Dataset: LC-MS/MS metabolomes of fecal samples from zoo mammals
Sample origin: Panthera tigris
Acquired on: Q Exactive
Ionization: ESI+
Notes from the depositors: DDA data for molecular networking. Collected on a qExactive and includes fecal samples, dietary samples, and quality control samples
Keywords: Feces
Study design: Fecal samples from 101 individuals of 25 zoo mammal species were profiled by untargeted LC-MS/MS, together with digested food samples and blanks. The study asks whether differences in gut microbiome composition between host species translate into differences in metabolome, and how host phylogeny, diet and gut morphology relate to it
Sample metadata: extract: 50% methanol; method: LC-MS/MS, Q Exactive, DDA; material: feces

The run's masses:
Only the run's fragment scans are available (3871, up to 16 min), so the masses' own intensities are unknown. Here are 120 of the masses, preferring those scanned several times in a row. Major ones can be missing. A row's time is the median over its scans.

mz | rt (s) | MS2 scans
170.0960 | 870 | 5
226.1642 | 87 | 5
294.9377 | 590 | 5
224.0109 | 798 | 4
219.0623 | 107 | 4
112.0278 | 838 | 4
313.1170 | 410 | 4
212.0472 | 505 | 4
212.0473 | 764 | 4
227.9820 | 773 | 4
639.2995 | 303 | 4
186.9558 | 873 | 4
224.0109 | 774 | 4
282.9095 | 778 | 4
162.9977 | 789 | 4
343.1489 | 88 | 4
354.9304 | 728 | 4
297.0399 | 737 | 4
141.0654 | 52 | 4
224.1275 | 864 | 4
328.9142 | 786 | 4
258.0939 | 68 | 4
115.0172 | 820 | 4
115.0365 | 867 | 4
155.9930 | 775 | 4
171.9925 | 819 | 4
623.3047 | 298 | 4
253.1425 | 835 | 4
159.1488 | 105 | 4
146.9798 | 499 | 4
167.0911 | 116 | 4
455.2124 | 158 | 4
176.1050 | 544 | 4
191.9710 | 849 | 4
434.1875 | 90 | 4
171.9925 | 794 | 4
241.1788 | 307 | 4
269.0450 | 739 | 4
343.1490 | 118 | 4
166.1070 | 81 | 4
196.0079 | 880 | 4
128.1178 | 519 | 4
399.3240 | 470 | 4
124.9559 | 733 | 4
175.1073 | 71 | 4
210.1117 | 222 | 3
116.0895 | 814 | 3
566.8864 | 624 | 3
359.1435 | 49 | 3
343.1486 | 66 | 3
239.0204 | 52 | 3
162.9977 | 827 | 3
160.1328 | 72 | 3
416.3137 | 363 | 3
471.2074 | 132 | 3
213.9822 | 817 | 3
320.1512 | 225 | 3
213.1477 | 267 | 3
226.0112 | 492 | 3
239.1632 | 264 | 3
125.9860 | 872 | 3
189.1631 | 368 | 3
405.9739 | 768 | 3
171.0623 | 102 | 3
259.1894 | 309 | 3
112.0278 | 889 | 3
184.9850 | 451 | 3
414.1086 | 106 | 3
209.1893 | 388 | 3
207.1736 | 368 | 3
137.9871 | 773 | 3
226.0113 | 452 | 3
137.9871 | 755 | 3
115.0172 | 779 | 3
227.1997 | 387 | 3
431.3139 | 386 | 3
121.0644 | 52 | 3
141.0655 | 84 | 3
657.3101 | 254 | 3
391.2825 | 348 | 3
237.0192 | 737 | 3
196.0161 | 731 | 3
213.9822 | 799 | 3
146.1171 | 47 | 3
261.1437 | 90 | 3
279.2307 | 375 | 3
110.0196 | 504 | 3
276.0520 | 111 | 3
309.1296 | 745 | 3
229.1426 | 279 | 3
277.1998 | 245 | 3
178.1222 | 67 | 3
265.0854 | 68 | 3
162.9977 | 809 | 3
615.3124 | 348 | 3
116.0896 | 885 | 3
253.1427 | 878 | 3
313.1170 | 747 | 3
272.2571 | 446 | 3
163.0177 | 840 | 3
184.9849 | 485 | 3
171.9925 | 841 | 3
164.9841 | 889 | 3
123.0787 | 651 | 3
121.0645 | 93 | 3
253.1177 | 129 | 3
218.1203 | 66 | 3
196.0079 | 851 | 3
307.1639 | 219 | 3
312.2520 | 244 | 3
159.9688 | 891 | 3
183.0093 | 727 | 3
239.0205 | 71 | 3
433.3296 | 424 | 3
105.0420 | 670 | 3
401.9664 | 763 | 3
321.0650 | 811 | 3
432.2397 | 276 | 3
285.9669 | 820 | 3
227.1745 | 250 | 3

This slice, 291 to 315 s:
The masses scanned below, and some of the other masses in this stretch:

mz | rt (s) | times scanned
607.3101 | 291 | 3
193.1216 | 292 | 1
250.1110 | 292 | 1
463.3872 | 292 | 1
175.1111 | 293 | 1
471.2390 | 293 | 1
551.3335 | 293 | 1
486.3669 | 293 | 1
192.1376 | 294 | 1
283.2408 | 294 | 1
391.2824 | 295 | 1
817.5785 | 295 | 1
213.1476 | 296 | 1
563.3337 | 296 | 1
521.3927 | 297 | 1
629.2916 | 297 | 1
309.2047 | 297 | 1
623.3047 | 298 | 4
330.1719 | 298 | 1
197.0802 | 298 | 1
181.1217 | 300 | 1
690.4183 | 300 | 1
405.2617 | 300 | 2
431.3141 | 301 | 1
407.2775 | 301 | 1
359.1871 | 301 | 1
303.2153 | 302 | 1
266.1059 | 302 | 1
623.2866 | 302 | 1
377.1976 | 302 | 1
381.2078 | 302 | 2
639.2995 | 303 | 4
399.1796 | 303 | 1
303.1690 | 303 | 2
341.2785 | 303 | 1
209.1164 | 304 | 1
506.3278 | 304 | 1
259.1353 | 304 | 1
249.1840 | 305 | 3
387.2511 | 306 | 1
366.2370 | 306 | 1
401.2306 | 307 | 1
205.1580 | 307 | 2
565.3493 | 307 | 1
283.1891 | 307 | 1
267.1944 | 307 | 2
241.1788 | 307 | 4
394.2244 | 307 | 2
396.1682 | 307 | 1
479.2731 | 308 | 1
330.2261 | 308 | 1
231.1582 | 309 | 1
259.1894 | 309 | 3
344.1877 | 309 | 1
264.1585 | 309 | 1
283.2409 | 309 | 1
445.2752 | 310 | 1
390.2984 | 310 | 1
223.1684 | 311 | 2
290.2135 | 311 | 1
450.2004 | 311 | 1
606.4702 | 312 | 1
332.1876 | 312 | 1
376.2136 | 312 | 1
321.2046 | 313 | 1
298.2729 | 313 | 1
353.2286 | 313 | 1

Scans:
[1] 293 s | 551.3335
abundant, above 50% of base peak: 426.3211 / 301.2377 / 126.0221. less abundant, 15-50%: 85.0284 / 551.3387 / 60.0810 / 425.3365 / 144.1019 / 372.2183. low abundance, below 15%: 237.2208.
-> Likely formula C26H50N2O8S ([M+H]+, ion C26H51N2O8S+).
Candidates for C26H50N2O8S [M+H]+, with the chance of each:
- 20% C[N+](C)(C)CC(CC(=O)[O-])OC(=O)CCCCCCCCCCCCCCCC(=O)NCCS(=O)(=O)O (in silico)
- 80% other
Assigned peaks:
- 551.3387 C26H51N2O8S+ (precursor)
- 426.3211 C24H44NO5+
- 425.3365 C24H45N2O4+
- 301.2377 C17H33O4+
- 237.2208 C16H29O+
- 144.1019 C7H14NO2+
- 126.0221 C2H8NO3S+
- 85.0284 C4H5O2+
- 60.0810 C3H10N+

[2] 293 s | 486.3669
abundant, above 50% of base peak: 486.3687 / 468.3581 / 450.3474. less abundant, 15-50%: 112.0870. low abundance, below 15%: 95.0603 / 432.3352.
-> Likely formula C29H47N3O3 ([M+H]+, ion C29H48N3O3+).
Assigned peaks:
- 486.3687 C29H48N3O3+ (precursor)
- 468.3581 C29H46N3O2+ loss of H2O
- 450.3474 C29H44N3O+ loss of 2 H2O
- 112.0870 C5H10N3+
- 95.0603 C5H7N2+

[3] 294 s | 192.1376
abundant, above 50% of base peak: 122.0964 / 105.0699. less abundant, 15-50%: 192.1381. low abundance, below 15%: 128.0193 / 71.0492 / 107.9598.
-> Likely formula C12H17NO ([M+H]+, ion C12H18NO+).
Assigned peaks:
- 192.1381 C12H18NO+ (precursor)
- 122.0964 C8H12N+ loss of C4H6O
- 105.0699 C8H9+ loss of C4H9NO
- 71.0492 C4H7O+

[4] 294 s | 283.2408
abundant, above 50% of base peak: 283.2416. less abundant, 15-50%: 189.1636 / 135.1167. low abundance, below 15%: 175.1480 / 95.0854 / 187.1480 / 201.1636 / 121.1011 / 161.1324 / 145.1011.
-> Composition C21H31+; not identified further.
Candidates for C21H34O2 [M+H-2H2O]+, with the chance of each:
- 13% C=CC1CCC2C3C(O)CC4CC(O)CCC4(C)C3CCC12C
- 9% C=CC1CCC2C3CCC4CC(O)CCC4(C)C3CC(O)C12C
- 78% other
Assigned peaks:
- 283.2416 C21H31+ (precursor)
- 201.1636 C15H21+ loss of C6H10
- 189.1636 C14H21+ loss of C7H10
- 187.1480 C14H19+ loss of C7H12
- 175.1480 C13H19+
- 161.1324 C12H17+
- 145.1011 C11H13+
- 135.1167 C10H15+
- 121.1011 C9H13+
- 95.0854 C7H11+

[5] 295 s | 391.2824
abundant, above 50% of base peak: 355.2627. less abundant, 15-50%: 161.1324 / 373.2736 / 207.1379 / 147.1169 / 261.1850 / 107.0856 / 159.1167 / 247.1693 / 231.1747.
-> Neutral formula C24H40O5 ([M+H-H2O]+); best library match cholic acid, SMILES CC(CCC(=O)O)C1CCC2C3C(O)CC4CC(O)CCC4(C)C3CC(O)C12C.
Assigned peaks:
- 373.2736 C24H37O3+ loss of H2O
- 355.2627 C24H35O2+ loss of 2 H2O
- 261.1850 C17H25O2+
- 247.1693 C16H23O2+
- 231.1747 C16H23O+
- 207.1379 C13H19O2+
- 161.1324 C12H17+
- 159.1167 C12H15+
- 147.1169 C11H15+
- 107.0856 C8H11+

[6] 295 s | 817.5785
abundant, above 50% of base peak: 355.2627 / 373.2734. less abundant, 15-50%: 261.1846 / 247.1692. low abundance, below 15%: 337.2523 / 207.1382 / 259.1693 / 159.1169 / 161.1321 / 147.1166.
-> Elutes with scan 5, and the two masses fit one molecule, C24H40O5, as [M+H-H2O]+ there and [2M+H]+ here. That would make the ion C48H81O10+.
Assigned peaks:
- 373.2734 C24H37O3+
- 355.2627 C24H35O2+
- 337.2523 C24H33O+
- 261.1846 C17H25O2+
- 259.1693 C17H23O2+
- 247.1692 C16H23O2+
- 207.1382 C13H19O2+
- 161.1321 C12H17+
- 159.1169 C12H15+
- 147.1166 C11H15+

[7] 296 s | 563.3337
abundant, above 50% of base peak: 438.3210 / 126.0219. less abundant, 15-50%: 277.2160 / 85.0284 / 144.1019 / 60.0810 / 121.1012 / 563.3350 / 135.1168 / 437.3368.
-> Likely formula C27H50N2O8S ([M+H]+, ion C27H51N2O8S+).
Candidates for C27H50N2O8S [M+H]+, with the chance of each:
- 19% C[N+](C)(C)CC(CC(=O)[O-])OC(=O)CCCCCCCC=CCCCCCCCC(=O)NCCS(=O)(=O)O (in silico)
- 81% other
Assigned peaks:
- 563.3350 C27H51N2O8S+ (precursor)
- 438.3210 C25H44NO5+
- 437.3368 C25H45N2O4+
- 277.2160 C18H29O2+
- 144.1019 C7H14NO2+
- 135.1168 C10H15+
- 126.0219 C2H8NO3S+
- 121.1012 C9H13+
- 85.0284 C4H5O2+
- 60.0810 C3H10N+

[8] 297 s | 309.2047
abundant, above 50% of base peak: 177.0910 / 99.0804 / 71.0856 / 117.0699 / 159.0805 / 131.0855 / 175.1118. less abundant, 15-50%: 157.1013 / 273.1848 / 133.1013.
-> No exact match. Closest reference: PGB1, CCCCCC(O)C=CC1=C(CCCCCCC(=O)O)C(=O)CC1 ([M+H]+ 337.2373), shifted by -28.0313 (-C2H4). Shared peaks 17, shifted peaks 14. Likely C18H28O4, observed as [M+H]+. The link is tentative.
Assigned peaks:
- 273.1848 C18H25O2+ loss of 2 H2O
- 177.0910 C11H13O2+
- 175.1118 C12H15O+
- 159.0805 C11H11O+
- 157.1013 C12H13+
- 133.1013 C10H13+
- 131.0855 C10H11+
- 117.0699 C9H9+
- 99.0804 C6H11O+
- 71.0856 C5H11+

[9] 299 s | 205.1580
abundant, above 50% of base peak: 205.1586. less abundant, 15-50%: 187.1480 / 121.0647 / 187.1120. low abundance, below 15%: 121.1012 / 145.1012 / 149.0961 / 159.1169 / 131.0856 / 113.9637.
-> Composition C14H21O+; not identified further.
Assigned peaks:
- 205.1586 C14H21O+ (precursor)
- 187.1480 C14H19+ loss of H2O
- 159.1169 C12H15+ loss of C2H6O
- 149.0961 C10H13O+ loss of C4H8
- 145.1012 C11H13+ loss of C3H8O
- 131.0856 C10H11+ loss of C4H10O
- 121.1012 C9H13+ loss of C5H8O
- 121.0647 C8H9O+ loss of C6H12

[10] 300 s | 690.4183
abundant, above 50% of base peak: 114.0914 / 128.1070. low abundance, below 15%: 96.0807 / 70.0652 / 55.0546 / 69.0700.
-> Formula candidates: C38H60NO10+, score 0.81. Under C38H60NO10+: assigned ions: 128.1070 C7H14NO+, 114.0914 C6H12NO+, 96.0807 C6H10N+, 70.0652 C4H8N+, 55.0546 C4H7+.

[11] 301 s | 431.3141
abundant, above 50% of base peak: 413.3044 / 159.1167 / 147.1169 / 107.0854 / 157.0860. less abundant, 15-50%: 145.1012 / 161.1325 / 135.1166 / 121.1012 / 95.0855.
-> Composition C27H43O4+; not identified further.
Assigned peaks:
- 413.3044 C27H41O3+ loss of H2O
- 161.1325 C12H17+
- 159.1167 C12H15+
- 157.0860 C8H13O3+
- 147.1169 C11H15+
- 145.1012 C11H13+
- 135.1166 C10H15+
- 121.1012 C9H13+
- 107.0854 C8H11+
- 95.0855 C7H11+

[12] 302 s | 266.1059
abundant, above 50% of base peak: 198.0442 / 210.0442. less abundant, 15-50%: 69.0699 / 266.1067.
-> Likely formula C11H15N5OS ([M+H]+, ion C11H16N5OS+). Class: Imidazopyrimidines.
Candidates for C11H15N5OS [M+H]+, with the chance of each:
- 14% CSc1nc(NCC=C(C)C)c2[nH]c(=O)[nH]c2n1 (in silico)
- 86% other
Assigned peaks:
- 266.1067 C11H16N5OS+ (precursor)
- 210.0442 C7H8N5OS+ loss of C4H8
- 198.0442 C6H8N5OS+ loss of C5H8
- 69.0699 C5H9+

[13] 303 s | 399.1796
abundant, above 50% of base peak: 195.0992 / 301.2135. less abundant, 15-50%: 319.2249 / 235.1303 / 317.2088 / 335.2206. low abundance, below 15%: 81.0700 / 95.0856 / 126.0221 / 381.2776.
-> Likely formula C18H32O6S ([M+Na]+, ion C18H32NaO6S+).
Assigned peaks:
- 319.2249 C18H32NaO3+ loss of SO3
- 317.2088 C18H30NaO3+ loss of H2O3S
- 301.2135 C18H30NaO2+ loss of H2O4S
- 235.1303 C12H20NaO3+
- 195.0992 C9H16NaO3+
- 95.0856 C7H11+
- 81.0700 C6H9+

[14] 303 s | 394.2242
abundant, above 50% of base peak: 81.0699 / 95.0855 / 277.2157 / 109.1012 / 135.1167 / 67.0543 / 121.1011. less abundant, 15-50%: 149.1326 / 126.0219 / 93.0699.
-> Elutes with scan 13, and the two masses fit one molecule, C18H32O6S, as [M+Na]+ there and [M+NH4]+ here. So this ion is probably C18H36NO6S+.
Assigned peaks:
- 149.1326 C11H17+
- 135.1167 C10H15+
- 121.1011 C9H13+
- 109.1012 C8H13+
- 95.0855 C7H11+
- 93.0699 C7H9+
- 81.0699 C6H9+
- 67.0543 C5H7+

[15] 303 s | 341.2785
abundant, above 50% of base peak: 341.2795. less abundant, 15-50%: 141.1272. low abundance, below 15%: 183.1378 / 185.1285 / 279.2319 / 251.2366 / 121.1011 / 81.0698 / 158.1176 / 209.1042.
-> Formula candidates: C19H37N2O3+, score 0.81. The first would be C19H36N2O3 as [M+H]+. Under C19H37N2O3+: assigned product ions: 279.2319 C18H31O2+, 251.2366 C17H31O+, 185.1285 C9H17N2O2+, 183.1378 C11H19O2+, 158.1176 C8H16NO2+, 141.1272 C9H17O+, 121.1011 C9H13+, 81.0698 C6H9+.

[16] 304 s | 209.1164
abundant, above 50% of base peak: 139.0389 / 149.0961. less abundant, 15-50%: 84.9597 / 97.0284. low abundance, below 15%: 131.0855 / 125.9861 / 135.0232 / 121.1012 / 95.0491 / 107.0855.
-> Composition C12H17O3+; not identified further.
Assigned peaks:
- 149.0961 C10H13O+ loss of C2H4O2
- 139.0389 C7H7O3+ loss of C5H10
- 131.0855 C10H11+ loss of C2H6O3
- 121.1012 C9H13+ loss of C3H4O3
- 107.0855 C8H11+
- 97.0284 C5H5O2+
- 95.0491 C6H7O+

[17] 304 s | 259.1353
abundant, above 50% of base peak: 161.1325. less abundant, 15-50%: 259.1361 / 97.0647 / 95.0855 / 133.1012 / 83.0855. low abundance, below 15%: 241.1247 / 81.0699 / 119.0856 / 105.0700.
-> Tentative composition C13H23O3S+.
Assigned peaks:
- 259.1361 C13H23O3S+ (precursor)
- 241.1247 C13H21O2S+ loss of H2O
- 161.1325 C12H17+
- 133.1012 C10H13+
- 119.0856 C9H11+
- 105.0700 C8H9+
- 97.0647 C6H9O+
- 95.0855 C7H11+
- 83.0855 C6H11+
- 81.0699 C6H9+

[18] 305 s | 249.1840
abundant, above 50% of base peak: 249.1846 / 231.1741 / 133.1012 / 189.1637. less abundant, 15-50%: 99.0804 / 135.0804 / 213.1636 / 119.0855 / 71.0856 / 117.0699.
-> Composition C16H25O2+; not identified further.
Assigned peaks:
- 249.1846 C16H25O2+ (precursor)
- 231.1741 C16H23O+ loss of H2O
- 213.1636 C16H21+ loss of 2 H2O
- 189.1637 C14H21+ loss of C2H4O2
- 135.0804 C9H11O+
- 133.1012 C10H13+
- 119.0855 C9H11+
- 117.0699 C9H9+
- 99.0804 C6H11O+
- 71.0856 C5H11+

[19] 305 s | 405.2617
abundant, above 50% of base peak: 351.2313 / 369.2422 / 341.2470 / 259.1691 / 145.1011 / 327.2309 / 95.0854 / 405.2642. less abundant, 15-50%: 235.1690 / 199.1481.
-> Likely formula C24H36O5 ([M+H]+, ion C24H37O5+). Class: Steroids and steroid derivatives.
Assigned peaks:
- 405.2642 C24H37O5+ (precursor)
- 369.2422 C24H33O3+ loss of 2 H2O
- 351.2313 C24H31O2+ loss of 3 H2O
- 341.2470 C23H33O2+ loss of CH2O2 + H2O
- 327.2309 C22H31O2+ loss of C2H6O3
- 259.1691 C17H23O2+
- 235.1690 C15H23O2+
- 199.1481 C15H19+
- 145.1011 C11H13+
- 95.0854 C7H11+

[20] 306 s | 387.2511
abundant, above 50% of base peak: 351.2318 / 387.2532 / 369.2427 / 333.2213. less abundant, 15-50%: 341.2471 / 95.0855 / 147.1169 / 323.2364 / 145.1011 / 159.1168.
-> Composition C24H35O4+; not identified further.
Assigned peaks:
- 387.2532 C24H35O4+ (precursor)
- 369.2427 C24H33O3+ loss of H2O
- 351.2318 C24H31O2+ loss of 2 H2O
- 341.2471 C23H33O2+ loss of CH2O2
- 333.2213 C24H29O+ loss of 3 H2O
- 323.2364 C23H31O+ loss of CH2O2 + H2O
- 159.1168 C12H15+
- 147.1169 C11H15+
- 145.1011 C11H13+
- 95.0855 C7H11+

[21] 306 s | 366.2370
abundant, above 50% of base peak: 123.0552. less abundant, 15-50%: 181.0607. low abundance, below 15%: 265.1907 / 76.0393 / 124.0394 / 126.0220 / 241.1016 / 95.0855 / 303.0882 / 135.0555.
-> C19H32N3O4+ fits the precursor's mass; [M+H]+ of C19H31N3O4. Structure not assigned.
Assigned peaks:
- 265.1907 C15H25N2O2+
- 181.0607 C8H9N2O3+
- 124.0394 C6H6NO2+
- 123.0552 C6H7N2O+
- 76.0393 C2H6NO2+

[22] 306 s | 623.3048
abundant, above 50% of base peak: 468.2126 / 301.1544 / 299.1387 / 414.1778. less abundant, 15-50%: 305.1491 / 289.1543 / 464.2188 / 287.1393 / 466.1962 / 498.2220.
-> Likely formula C33H42N4O8 ([M+H]+, ion C33H43N4O8+). Class: Tetrapyrroles and derivatives.
Assigned peaks:
- 498.2220 C26H32N3O7+
- 468.2126 C25H30N3O6+
- 466.1962 C25H28N3O6+
- 464.2188 C26H30N3O5+
- 414.1778 C22H26N2O6+•
- 305.1491 C16H21N2O4+
- 301.1544 C17H21N2O3+
- 299.1387 C17H19N2O3+
- 289.1543 C16H21N2O3+
- 287.1393 C16H19N2O3+

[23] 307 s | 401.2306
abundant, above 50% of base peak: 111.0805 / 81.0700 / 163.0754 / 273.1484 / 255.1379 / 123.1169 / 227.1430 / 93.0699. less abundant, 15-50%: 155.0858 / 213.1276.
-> Composition C24H33O5+; not identified further.
Assigned peaks:
- 273.1484 C17H21O3+
- 255.1379 C17H19O2+
- 227.1430 C16H19O+
- 213.1276 C15H17O+
- 163.0754 C10H11O2+
- 155.0858 C12H11+
- 123.1169 C9H15+
- 111.0805 C7H11O+
- 93.0699 C7H9+
- 81.0700 C6H9+

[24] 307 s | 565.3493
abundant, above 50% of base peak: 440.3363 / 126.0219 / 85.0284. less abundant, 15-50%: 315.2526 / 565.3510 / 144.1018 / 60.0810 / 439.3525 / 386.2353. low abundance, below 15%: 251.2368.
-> Likely formula C27H52N2O8S ([M+H]+, ion C27H53N2O8S+).
Candidates for C27H52N2O8S [M+H]+, with the chance of each:
- 22% C[N+](C)(C)CC(CC(=O)[O-])OC(=O)CCCCCCCCCCCCCCCCC(=O)NCCS(=O)(=O)O (in silico)
- 78% other
Assigned peaks:
- 565.3510 C27H53N2O8S+ (precursor)
- 440.3363 C25H46NO5+
- 439.3525 C25H47N2O4+
- 386.2353 C20H36NO4S+
- 315.2526 C18H35O4+
- 251.2368 C17H31O+
- 144.1018 C7H14NO2+
- 126.0219 C2H8NO3S+
- 85.0284 C4H5O2+
- 60.0810 C3H10N+

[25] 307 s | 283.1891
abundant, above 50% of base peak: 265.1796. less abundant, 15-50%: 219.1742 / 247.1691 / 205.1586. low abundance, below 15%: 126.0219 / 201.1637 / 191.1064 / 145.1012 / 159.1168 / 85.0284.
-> Likely formula C16H26O4 ([M+H]+, ion C16H27O4+).
Assigned peaks:
- 265.1796 C16H25O3+ loss of H2O
- 247.1691 C16H23O2+ loss of 2 H2O
- 219.1742 C15H23O+ loss of CH2O2 + H2O
- 205.1586 C14H21O+ loss of C2H6O3
- 201.1637 C15H21+
- 145.1012 C11H13+
- 85.0284 C4H5O2+

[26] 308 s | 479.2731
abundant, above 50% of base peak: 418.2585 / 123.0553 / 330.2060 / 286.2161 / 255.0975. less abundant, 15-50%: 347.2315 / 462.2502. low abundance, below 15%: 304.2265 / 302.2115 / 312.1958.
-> Composition C25H39N2O7+; not identified further.
Assigned peaks:
- 418.2585 C24H36NO5+ loss of CH3NO2
- 347.2315 C20H31N2O3+
- 330.2060 C20H28NO3+
- 312.1958 C20H26NO2+
- 304.2265 C19H30NO2+
- 302.2115 C19H28NO2+
- 286.2161 C19H28NO+
- 255.0975 C11H15N2O5+
- 123.0553 C6H7N2O+

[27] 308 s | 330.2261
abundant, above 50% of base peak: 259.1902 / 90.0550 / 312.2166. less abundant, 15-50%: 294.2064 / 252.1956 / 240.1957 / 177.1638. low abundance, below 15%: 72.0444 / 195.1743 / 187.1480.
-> Likely formula C17H31NO5 ([M+H]+, ion C17H32NO5+).
Candidates for C17H31NO5 [M+H]+, with the chance of each:
- 21% O=C(O)CCCCCCCCCCCCC(=O)NCCC(=O)O (in silico)
- 79% other
Assigned peaks:
- 312.2166 C17H30NO4+ loss of H2O
- 294.2064 C17H28NO3+ loss of 2 H2O
- 259.1902 C14H27O4+ loss of C3H5NO
- 252.1956 C15H26NO2+ loss of C2H6O3
- 240.1957 C14H26NO2+ loss of C3H6O3
- 195.1743 C13H23O+
- 187.1480 C14H19+
- 177.1638 C13H21+
- 90.0550 C3H8NO2+
- 72.0444 C3H6NO+

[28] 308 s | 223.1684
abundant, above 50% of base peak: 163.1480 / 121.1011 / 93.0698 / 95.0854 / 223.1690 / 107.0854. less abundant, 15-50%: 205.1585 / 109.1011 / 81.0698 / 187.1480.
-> Composition C14H23O2+; not identified further.
Assigned peaks:
- 223.1690 C14H23O2+ (precursor)
- 205.1585 C14H21O+ loss of H2O
- 187.1480 C14H19+ loss of 2 H2O
- 163.1480 C12H19+ loss of C2H4O2
- 121.1011 C9H13+
- 109.1011 C8H13+
- 107.0854 C8H11+
- 95.0854 C7H11+
- 93.0698 C7H9+
- 81.0698 C6H9+

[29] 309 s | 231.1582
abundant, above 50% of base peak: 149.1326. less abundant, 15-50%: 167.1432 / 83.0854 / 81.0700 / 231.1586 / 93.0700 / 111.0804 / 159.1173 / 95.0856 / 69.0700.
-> Putatively Dodecanedioic acid (C12H22O4, [M+H]+): O=C(O)CCCCCCCCCCC(=O)O Lipid shorthand: FA 12:1;O2. Chain isomers are possible.
Assigned peaks:
- 231.1586 C12H23O4+ (precursor)
- 167.1432 C11H19O+ loss of CH2O2 + H2O
- 159.1173 C12H15+
- 149.1326 C11H17+
- 111.0804 C7H11O+
- 95.0856 C7H11+
- 93.0700 C7H9+
- 83.0854 C6H11+
- 81.0700 C6H9+
- 69.0700 C5H9+

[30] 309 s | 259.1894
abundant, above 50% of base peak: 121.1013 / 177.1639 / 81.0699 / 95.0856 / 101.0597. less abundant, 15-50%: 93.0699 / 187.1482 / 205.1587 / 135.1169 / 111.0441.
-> Composition C14H27O4+; not identified further.
Assigned peaks:
- 205.1587 C14H21O+ loss of 3 H2O
- 187.1482 C14H19+
- 177.1639 C13H21+
- 135.1169 C10H15+
- 121.1013 C9H13+
- 111.0441 C6H7O2+
- 101.0597 C5H9O2+
- 95.0856 C7H11+
- 93.0699 C7H9+
- 81.0699 C6H9+

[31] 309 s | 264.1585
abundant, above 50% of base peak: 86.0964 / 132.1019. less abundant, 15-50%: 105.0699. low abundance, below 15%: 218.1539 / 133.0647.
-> Likely formula C15H21NO3 ([M+H]+, ion C15H22NO3+).
Assigned peaks:
- 132.1019 C6H14NO2+
- 105.0699 C8H9+
- 86.0964 C5H12N+

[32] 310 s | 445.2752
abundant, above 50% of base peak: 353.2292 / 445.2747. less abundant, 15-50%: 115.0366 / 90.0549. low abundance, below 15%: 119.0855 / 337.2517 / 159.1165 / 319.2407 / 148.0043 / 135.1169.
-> Small ions: 159.1165 C12H15+, 119.0855 C9H11+, 90.0549 C3H8NO2+.

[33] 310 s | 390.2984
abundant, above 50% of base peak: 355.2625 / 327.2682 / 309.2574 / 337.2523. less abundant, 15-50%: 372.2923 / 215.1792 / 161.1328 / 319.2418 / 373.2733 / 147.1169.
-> Composition C24H40NO3+; not identified further.
Assigned peaks:
- 373.2733 C24H37O3+ loss of NH3
- 355.2625 C24H35O2+ loss of H2O + NH3
- 337.2523 C24H33O+ loss of 2 H2O + NH3
- 327.2682 C23H35O+ loss of CH5NO2
- 319.2418 C24H31+
- 309.2574 C23H33+
- 215.1792 C16H23+
- 161.1328 C12H17+
- 147.1169 C11H15+

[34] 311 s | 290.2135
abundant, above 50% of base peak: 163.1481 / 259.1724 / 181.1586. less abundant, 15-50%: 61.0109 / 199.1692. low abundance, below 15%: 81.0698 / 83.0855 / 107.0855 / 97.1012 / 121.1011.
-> Tentative composition C15H32NO2S+.
Assigned peaks:
- 259.1724 C14H27O2S+ loss of CH5N
- 199.1692 C12H23O2+ loss of C3H9NS
- 181.1586 C12H21O+
- 163.1481 C12H19+
- 121.1011 C9H13+
- 107.0855 C8H11+
- 97.1012 C7H13+
- 83.0855 C6H11+
- 81.0698 C6H9+
- 61.0109 C2H5S+

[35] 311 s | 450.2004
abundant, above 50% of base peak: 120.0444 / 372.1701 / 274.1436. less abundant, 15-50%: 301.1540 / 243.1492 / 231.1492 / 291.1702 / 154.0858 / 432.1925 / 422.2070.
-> Composition C25H28N3O5+; not identified further.
Assigned peaks:
- 432.1925 C25H26N3O4+ loss of H2O
- 422.2070 C24H28N3O4+ loss of CO
- 372.1701 C23H22N3O2+ loss of C2H6O3
- 301.1540 C17H21N2O3+
- 291.1702 C16H23N2O3+
- 274.1436 C16H20NO3+
- 243.1492 C15H19N2O+
- 231.1492 C14H19N2O+
- 154.0858 C8H12NO2+
- 120.0444 C7H6NO+

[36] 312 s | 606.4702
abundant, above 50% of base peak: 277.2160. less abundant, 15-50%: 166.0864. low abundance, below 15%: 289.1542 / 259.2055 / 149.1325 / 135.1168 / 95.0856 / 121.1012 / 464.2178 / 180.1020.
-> Small ions: 166.0864 C9H12NO2+, 149.1325 C11H17+, 135.1168 C10H15+, 121.1012 C9H13+, 95.0856 C7H11+.

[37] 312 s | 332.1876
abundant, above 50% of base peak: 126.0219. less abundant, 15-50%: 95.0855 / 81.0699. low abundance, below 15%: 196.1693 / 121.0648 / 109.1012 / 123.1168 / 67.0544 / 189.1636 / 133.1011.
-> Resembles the [M+H]+ spectrum of FA 18:2 amide of taurine (m/z 388.2516); the precursor differs by -C4H8. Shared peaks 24, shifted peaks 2. Ion C16H30NO4S+, neutral C16H29NO4S. Most simply C4H8 fewer (shorter chain), position undetermined. The scaffold is a hypothesis.
Assigned peaks:
- 189.1636 C14H21+
- 133.1011 C10H13+
- 126.0219 C2H8NO3S+
- 123.1168 C9H15+
- 109.1012 C8H13+
- 95.0855 C7H11+
- 81.0699 C6H9+
- 67.0544 C5H7+

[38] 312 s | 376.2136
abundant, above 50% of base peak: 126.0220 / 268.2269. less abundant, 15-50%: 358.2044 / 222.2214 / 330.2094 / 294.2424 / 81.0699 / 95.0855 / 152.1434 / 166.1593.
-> Composition C18H34NO5S+; not identified further.
Assigned peaks:
- 358.2044 C18H32NO4S+ loss of H2O
- 330.2094 C17H32NO3S+ loss of CH2O2
- 294.2424 C18H32NO2+ loss of H2O3S
- 268.2269 C16H30NO2+
- 222.2214 C15H28N+
- 166.1593 C11H20N+
- 152.1434 C10H18N+
- 126.0220 C2H8NO3S+
- 95.0855 C7H11+
- 81.0699 C6H9+

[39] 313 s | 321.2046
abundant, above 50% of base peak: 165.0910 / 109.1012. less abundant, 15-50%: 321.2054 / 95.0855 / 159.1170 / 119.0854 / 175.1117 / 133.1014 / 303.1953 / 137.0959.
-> Composition C19H29O4+; not identified further.
Candidates for C19H28O4 [M+H]+, with the chance of each:
- 6% CC1(CO)C(O)CCC2(C)C(CCc3ccoc3)C(=O)CCC12
- 4% CC1(C(=O)CO)CCC2(C)C(CCC3(C)C(=O)C(O)=CCC32)C1
- 90% other
Assigned peaks:
- 321.2054 C19H29O4+ (precursor)
- 303.1953 C19H27O3+ loss of H2O
- 175.1117 C12H15O+
- 165.0910 C10H13O2+
- 159.1170 C12H15+
- 137.0959 C9H13O+
- 133.1014 C10H13+
- 119.0854 C9H11+
- 109.1012 C8H13+
- 95.0855 C7H11+

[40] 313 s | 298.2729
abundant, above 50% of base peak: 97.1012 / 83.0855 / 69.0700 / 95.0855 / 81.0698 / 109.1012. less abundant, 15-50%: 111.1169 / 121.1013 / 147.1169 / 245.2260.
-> Composition C18H36NO2+; not identified further.
Assigned peaks:
- 245.2260 C18H29+ loss of 2 H2O + NH3
- 147.1169 C11H15+
- 121.1013 C9H13+
- 111.1169 C8H15+
- 109.1012 C8H13+
- 97.1012 C7H13+
- 95.0855 C7H11+
- 83.0855 C6H11+
- 81.0698 C6H9+
- 69.0700 C5H9+

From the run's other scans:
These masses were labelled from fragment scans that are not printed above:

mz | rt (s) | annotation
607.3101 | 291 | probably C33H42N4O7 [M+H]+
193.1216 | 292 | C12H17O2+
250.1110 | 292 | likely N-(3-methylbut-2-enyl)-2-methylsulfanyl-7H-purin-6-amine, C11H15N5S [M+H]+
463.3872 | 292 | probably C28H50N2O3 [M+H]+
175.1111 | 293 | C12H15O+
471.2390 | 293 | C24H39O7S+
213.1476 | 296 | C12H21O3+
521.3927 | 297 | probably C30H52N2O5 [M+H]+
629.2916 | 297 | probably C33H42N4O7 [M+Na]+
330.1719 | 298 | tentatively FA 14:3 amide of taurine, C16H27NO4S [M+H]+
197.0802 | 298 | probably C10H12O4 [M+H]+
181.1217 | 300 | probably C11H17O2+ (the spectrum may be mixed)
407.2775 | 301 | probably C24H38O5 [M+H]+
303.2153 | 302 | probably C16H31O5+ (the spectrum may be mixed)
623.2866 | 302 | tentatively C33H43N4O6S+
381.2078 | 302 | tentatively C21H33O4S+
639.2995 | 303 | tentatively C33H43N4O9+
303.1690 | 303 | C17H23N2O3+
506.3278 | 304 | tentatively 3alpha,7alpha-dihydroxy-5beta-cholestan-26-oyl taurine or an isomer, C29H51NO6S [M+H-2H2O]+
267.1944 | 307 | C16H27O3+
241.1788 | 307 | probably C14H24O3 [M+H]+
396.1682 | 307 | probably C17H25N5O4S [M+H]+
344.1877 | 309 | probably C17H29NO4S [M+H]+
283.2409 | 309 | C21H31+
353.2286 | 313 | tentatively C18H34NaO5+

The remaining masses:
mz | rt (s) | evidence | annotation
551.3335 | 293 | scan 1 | probably C26H50N2O8S [M+H]+
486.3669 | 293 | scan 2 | probably C29H47N3O3 [M+H]+
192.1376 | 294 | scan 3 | probably C12H17NO [M+H]+
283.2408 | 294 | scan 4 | C21H31+
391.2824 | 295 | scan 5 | putatively cholic acid, C24H40O5 [M+H-H2O]+
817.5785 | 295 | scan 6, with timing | probably [2M+H]+ of the molecule that gives 391.2824 (putatively cholic acid)
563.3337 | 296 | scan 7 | probably C27H50N2O8S [M+H]+
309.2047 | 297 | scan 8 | probably C18H28O4 [M+H]+
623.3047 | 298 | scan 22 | probably C33H42N4O8 [M+H]+
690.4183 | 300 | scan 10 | not assigned
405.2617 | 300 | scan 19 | probably C24H36O5 [M+H]+
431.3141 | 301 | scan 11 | C27H43O4+
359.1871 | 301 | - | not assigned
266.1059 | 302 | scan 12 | probably C11H15N5OS [M+H]+
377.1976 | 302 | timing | probably [M+H]+ of the molecule that gives 399.1796 (C18H32O6S)
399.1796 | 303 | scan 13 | probably C18H32O6S [M+Na]+
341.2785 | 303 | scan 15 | not assigned
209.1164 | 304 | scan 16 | C12H17O3+
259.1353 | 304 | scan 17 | tentatively C13H23O3S+
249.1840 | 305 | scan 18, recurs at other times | C16H25O2+ (perhaps background, or a peak's tail)
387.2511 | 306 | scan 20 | C24H35O4+
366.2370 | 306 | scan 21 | probably C19H31N3O4 [M+H]+
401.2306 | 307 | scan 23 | C24H33O5+
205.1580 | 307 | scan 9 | C14H21O+
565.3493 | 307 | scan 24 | probably C27H52N2O8S [M+H]+
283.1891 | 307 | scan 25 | probably C16H26O4 [M+H]+
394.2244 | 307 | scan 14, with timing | probably [M+NH4]+ of the molecule that gives 399.1796 (C18H32O6S)
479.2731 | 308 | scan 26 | C25H39N2O7+
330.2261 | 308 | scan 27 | probably C17H31NO5 [M+H]+
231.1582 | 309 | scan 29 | putatively Dodecanedioic acid or an isomer, C12H22O4 [M+H]+
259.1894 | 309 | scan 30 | C14H27O4+
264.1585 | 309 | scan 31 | probably C15H21NO3 [M+H]+
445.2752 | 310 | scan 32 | not assigned
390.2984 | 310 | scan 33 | C24H40NO3+
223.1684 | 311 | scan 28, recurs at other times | C14H23O2+ (perhaps background, or a peak's tail)
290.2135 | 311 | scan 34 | tentatively C15H32NO2S+
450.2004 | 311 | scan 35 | C25H28N3O5+
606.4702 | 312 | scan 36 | not assigned
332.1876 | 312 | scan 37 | probably C16H29NO4S [M+H]+
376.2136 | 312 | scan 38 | C18H34NO5S+
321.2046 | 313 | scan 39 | C19H29O4+
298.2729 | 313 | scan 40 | C18H36NO2+

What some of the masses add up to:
- At 295 s, 2 masses probably come from one molecule, putatively cholic acid (C24H40O5): 391.2824 [M+H-H2O]+ and 817.5785 [2M+H]+.
- At 303 s, 3 masses probably come from one molecule, C18H32O6S: 399.1796 [M+Na]+, 377.1976 [M+H]+ and 394.2244 [M+NH4]+.